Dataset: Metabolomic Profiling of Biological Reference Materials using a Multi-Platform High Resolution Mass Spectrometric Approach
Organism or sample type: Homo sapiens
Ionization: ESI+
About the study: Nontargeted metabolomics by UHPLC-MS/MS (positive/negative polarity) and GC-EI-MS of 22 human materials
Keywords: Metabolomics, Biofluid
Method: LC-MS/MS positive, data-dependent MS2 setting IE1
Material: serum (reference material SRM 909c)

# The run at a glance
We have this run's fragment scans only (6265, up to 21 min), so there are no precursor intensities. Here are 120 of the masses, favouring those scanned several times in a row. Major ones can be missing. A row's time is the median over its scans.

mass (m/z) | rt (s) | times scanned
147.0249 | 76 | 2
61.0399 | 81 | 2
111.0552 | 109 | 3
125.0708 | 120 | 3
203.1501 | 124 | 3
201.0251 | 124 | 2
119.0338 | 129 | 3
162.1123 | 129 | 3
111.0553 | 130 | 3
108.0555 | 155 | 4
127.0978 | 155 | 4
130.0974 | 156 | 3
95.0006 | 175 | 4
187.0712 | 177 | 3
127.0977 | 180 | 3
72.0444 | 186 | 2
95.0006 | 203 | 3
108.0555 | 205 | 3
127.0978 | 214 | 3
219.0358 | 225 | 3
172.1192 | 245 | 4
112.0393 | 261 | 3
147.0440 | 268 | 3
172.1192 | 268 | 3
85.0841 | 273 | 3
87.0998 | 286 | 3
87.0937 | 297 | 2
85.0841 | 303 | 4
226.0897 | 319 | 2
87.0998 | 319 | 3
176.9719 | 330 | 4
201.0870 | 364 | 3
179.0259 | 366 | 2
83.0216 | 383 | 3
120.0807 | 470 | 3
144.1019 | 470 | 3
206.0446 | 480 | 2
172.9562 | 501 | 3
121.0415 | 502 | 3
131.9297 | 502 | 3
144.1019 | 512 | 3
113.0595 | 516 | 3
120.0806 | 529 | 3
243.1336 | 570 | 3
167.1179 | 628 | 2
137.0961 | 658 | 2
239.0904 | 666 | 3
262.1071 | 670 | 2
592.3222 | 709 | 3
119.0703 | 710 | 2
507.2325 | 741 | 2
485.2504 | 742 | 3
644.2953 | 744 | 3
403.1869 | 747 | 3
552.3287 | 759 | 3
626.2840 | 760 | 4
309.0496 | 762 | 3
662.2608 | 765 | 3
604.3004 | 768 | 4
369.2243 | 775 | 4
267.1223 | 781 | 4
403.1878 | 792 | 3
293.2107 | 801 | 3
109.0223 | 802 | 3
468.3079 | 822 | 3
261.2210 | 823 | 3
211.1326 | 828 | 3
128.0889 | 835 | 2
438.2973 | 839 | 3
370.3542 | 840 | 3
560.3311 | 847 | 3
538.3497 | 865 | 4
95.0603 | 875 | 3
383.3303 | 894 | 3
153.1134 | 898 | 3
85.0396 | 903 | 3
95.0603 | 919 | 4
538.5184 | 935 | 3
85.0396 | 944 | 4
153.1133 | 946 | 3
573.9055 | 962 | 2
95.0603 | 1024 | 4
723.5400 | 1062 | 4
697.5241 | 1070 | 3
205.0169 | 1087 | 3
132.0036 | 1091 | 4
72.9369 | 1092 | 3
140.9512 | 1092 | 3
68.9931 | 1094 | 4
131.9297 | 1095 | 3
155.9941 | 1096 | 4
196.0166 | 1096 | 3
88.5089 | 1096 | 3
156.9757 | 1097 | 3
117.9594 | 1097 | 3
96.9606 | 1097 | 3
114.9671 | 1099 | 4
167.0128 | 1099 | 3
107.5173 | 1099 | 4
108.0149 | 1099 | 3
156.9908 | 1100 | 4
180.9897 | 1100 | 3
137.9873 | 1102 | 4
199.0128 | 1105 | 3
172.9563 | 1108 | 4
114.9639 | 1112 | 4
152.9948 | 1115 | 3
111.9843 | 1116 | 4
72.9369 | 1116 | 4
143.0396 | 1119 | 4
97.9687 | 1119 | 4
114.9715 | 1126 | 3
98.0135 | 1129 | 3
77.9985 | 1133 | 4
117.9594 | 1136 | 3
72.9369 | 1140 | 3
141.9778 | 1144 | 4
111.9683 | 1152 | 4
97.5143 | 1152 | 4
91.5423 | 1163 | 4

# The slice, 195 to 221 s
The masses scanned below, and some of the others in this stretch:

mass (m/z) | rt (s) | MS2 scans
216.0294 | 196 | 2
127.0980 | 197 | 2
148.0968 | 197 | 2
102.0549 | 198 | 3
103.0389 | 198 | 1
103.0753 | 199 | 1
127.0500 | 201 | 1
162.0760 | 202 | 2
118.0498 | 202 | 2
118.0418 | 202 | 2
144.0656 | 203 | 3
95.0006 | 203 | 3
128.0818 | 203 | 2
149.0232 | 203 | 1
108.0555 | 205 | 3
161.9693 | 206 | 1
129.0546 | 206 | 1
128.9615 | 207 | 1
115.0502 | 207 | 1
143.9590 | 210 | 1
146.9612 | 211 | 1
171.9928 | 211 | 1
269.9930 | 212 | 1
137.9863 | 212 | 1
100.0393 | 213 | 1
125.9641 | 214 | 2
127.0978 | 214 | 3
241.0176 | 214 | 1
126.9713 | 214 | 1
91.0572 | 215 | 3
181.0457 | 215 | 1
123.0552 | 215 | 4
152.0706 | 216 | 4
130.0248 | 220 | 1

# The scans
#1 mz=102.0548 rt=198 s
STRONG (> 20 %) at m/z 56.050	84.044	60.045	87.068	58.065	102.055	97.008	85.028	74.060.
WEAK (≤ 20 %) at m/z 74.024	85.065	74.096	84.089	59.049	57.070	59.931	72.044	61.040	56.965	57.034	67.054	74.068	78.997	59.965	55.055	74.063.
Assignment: The ion is C4H8NO2+. (p = 1.00).
Peaks:
  56.050 C3H6N+ loss of CH2O2
  57.034 C3H5O+ loss of CH3NO
  58.065 C3H8N+ loss of CO2
  59.049 C3H7O+ loss of HNCO
  60.045 C2H6NO+ loss of C2H2O
  72.044 C3H6NO+ loss of CH2O
  74.024 C2H4NO2+ loss of C2H4
  74.060 C3H8NO+ loss of CO
  84.044 C4H6NO+ loss of H2O
  85.028 C4H5O2+ loss of NH3
  102.055 C4H8NO2+ precursor

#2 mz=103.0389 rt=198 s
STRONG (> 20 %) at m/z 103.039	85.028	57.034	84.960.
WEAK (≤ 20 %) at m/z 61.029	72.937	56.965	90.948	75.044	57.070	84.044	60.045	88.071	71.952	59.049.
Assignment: Ion C4H7O3+, likely [M+H]+ of C4H6O3; structure open. (p = 0.98).
Peaks:
  57.034 C3H5O+ loss of CH2O2
  61.029 C2H5O2+ loss of C2H2O
  75.044 C3H7O2+ loss of CO
  85.028 C4H5O2+ loss of H2O
  103.039 C4H7O3+ precursor
Structure candidates for C4H6O3 [M+H]+, most likely first:
  4% Acetoacetic acid, CC(=O)CC(=O)O
  4% O=C1CC(O)CO1
  4% 3,4-dihydroxybut-3-en-2-one, CC(=O)C(O)=CO
  88% other

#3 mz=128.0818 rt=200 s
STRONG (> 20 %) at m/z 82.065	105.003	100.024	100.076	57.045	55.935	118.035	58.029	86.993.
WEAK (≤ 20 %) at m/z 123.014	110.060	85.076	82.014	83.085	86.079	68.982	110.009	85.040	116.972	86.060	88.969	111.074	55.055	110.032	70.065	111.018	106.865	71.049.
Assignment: Best ion formula, uncertain: C5H10N3O+.

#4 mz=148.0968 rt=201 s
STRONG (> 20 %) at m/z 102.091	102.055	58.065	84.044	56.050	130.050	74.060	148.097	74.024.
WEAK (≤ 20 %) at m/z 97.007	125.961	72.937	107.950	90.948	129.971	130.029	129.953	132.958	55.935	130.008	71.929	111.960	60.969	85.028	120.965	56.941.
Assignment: The ion is C6H14NO3+. (p = 1.00). Likely class: Carboxylic acids and derivatives.
Peaks:
  56.050 C3H6N+ loss of C3H8O3
  58.065 C3H8N+ loss of C3H6O3
  74.024 C2H4NO2+ loss of C4H10O
  74.060 C3H8NO+ loss of C3H6O2
  84.044 C4H6NO+
  85.028 C4H5O2+
  102.055 C4H8NO2+ loss of C2H6O
  102.091 C5H12NO+ loss of CH2O2
  148.097 C6H14NO3+ precursor

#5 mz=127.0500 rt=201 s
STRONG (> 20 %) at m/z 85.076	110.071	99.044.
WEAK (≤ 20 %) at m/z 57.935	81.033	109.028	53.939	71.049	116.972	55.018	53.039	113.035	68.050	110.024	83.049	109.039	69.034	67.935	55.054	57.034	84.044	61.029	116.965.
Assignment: Ion C5H7N2O2+, likely [M+H]+ of C5H6N2O2; structure open.

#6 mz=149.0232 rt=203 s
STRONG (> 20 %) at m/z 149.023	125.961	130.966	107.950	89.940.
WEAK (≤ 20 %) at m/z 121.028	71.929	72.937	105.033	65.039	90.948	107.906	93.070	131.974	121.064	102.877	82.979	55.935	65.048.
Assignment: Likely inorganic or metal-containing ion. (p = 0.80)

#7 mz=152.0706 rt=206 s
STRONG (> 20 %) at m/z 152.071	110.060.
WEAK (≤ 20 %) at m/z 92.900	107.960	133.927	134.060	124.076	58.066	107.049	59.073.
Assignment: The ion is C8H10NO2+. (p = 1.00).
Peaks:
  110.060 C6H8NO+ loss of C2H2O
  124.076 C7H10NO+ loss of CO
  134.060 C8H8NO+ loss of H2O
  152.071 C8H10NO2+ precursor

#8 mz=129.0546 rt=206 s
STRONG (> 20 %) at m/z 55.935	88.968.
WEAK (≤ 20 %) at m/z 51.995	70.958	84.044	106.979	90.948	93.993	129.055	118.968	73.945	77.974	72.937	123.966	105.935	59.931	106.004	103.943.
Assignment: Best ion formula, uncertain: C6H9O3+. Much of the strong signal is not assigned to this ion.

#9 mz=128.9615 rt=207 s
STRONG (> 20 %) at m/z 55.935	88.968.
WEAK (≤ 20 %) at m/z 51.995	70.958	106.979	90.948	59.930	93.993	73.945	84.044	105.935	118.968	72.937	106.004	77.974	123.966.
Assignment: Likely inorganic or metal-containing ion. (p = 0.80)

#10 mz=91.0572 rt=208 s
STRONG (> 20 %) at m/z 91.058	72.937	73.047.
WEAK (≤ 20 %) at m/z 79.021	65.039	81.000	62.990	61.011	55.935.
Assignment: Precursor loses H2O to 73.047. No formula scored well. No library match.

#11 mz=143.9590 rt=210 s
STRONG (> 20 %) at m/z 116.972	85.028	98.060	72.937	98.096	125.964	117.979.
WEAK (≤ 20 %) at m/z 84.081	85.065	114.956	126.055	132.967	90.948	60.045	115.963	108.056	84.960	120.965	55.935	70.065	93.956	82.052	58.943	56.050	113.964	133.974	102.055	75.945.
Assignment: Likely inorganic or metal-containing ion. (p = 0.80)

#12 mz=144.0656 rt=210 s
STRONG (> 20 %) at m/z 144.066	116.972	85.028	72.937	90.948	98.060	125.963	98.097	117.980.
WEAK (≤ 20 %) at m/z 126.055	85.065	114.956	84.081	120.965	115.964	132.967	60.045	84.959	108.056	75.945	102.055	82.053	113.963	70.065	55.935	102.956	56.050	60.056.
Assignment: The ion is C6H10NO3+.

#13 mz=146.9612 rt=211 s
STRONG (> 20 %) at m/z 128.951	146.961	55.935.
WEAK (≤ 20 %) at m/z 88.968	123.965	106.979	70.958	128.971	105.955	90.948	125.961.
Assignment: Likely inorganic or metal-containing ion. (p = 0.80)

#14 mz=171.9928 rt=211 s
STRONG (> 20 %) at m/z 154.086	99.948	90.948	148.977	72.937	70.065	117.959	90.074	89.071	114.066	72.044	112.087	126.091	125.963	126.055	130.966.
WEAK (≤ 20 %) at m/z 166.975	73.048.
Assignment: No formula scored well. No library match.

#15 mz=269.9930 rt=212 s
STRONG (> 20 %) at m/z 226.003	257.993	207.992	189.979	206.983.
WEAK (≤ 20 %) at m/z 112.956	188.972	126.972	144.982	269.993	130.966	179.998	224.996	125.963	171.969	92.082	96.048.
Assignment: Precursor loses CO2 to 226.003. Tentative formulas, best first: C8H10Cl2NO5+ 0.08. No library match.

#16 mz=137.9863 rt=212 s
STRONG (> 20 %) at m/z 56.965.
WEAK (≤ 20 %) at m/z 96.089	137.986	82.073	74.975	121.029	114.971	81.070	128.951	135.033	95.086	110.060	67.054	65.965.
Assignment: Reads as calcium adduct ion (CaC4H4NO2+). (p = 0.54)

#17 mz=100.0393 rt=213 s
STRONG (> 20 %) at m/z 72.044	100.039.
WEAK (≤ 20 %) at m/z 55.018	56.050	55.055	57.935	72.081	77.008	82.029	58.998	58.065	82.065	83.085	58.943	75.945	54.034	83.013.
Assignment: Ion C4H6NO2+, likely [M+H]+ of C4H5NO2; structure open. (p = 0.96).
Peaks:
  55.018 C3H3O+ loss of CH3NO
  56.050 C3H6N+ loss of CO2
  72.044 C3H6NO+ loss of CO
  82.029 C4H4NO+ loss of H2O
  100.039 C4H6NO2+ precursor
Structure candidates for C4H5NO2 [M+H]+, most likely first:
  36% Succinimide, O=C1CCC(=O)N1
  12% 5-iminooxolan-2-one, N=C1CCC(=O)O1
  52% other

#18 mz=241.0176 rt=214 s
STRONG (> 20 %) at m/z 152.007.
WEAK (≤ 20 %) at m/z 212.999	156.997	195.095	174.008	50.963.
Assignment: Ion C5H6N4NaO6+, likely [M+Na]+ of C5H6N4O6; structure open. (p = 0.77). Likely class: Carboxylic acids and derivatives. This ion alone may not settle the call.
Peaks:
  152.007 C3H3N3NaO3+ loss of C2H3NO3

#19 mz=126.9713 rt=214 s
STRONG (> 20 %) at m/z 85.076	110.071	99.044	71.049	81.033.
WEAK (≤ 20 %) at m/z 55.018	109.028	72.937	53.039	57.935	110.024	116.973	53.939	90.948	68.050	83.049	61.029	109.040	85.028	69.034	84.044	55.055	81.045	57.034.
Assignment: No formula scored well. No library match.

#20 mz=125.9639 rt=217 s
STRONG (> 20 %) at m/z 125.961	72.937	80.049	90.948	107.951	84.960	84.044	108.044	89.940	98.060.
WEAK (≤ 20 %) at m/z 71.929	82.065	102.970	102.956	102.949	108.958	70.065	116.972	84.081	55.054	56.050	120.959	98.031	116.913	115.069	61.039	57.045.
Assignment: Likely inorganic or metal-containing ion. (p = 0.80)

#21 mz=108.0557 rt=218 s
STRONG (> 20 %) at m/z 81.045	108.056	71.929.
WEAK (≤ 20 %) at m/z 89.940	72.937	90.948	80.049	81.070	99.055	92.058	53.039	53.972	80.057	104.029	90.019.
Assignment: Ion C5H6N3+, likely [M+H]+ of C5H5N3; structure open. (p = 0.89).
Peaks:
  81.045 C4H5N2+ loss of HCN
  108.056 C5H6N3+ precursor
Structure candidates for C5H5N3 [M+H]+, most likely first:
  7% 2-(1H-pyrazol-5-yl)acetonitrile, N#CCc1ccn[nH]1
  7% 2-(1H-imidazol-5-yl)acetonitrile, N#CCc1cnc[nH]1
  86% other

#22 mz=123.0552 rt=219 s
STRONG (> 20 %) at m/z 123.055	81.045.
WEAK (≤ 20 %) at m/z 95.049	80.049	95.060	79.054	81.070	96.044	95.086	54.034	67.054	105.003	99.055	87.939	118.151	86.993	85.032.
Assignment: The ion is C6H7N2O+. (p = 1.00).
Peaks:
  54.034 C3H4N+ loss of C3H3NO
  67.054 C5H7+ loss of CN2O
  80.049 C5H6N+ loss of HNCO
  81.045 C4H5N2+ loss of C2H2O
  95.060 C5H7N2+ loss of CO
  96.044 C5H6NO+ loss of HCN
  123.055 C6H7N2O+ precursor

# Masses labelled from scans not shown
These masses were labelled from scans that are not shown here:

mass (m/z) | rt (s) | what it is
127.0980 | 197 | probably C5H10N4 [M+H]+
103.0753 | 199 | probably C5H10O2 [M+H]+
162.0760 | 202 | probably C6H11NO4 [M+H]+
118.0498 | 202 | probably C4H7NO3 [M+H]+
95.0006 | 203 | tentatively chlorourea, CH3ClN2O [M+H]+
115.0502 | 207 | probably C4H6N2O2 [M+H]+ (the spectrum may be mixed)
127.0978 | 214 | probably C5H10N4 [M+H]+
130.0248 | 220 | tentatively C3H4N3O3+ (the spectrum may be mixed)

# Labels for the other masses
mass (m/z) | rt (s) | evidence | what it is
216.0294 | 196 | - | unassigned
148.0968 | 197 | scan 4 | C6H14NO3+
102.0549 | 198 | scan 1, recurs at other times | C4H8NO2+ (perhaps background, or a peak's tail)
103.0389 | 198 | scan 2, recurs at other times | probably C4H6O3 [M+H]+ (perhaps background, or a peak's tail)
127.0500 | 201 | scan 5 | probably C5H6N2O2 [M+H]+
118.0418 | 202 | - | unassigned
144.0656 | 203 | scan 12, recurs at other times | probably C6H10NO3+ (perhaps background, or a peak's tail)
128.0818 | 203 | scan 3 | tentatively C5H10N3O+
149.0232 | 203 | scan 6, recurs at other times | probably an inorganic or metal-containing ion (perhaps background, or a peak's tail)
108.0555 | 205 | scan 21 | probably C5H5N3 [M+H]+
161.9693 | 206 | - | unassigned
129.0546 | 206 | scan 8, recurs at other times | tentatively C6H9O3+ (the spectrum may be mixed) (perhaps background, or a peak's tail)
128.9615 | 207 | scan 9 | probably an inorganic or metal-containing ion
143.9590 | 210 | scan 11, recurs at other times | probably an inorganic or metal-containing ion (perhaps background, or a peak's tail)
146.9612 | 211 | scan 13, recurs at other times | probably an inorganic or metal-containing ion (perhaps background, or a peak's tail)
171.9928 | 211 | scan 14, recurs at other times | unassigned (perhaps background, or a peak's tail)
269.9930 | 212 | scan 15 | unassigned
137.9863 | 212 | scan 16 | probably a calcium adduct ion
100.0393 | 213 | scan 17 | probably C4H5NO2 [M+H]+
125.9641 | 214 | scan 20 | probably an inorganic or metal-containing ion
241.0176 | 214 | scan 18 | probably C5H6N4O6 [M+Na]+
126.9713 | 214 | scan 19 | unassigned
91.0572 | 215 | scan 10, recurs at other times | unassigned (perhaps background, or a peak's tail)
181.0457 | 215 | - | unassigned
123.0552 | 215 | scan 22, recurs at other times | C6H7N2O+ (perhaps background, or a peak's tail)
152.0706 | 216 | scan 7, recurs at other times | C8H10NO2+ (perhaps background, or a peak's tail)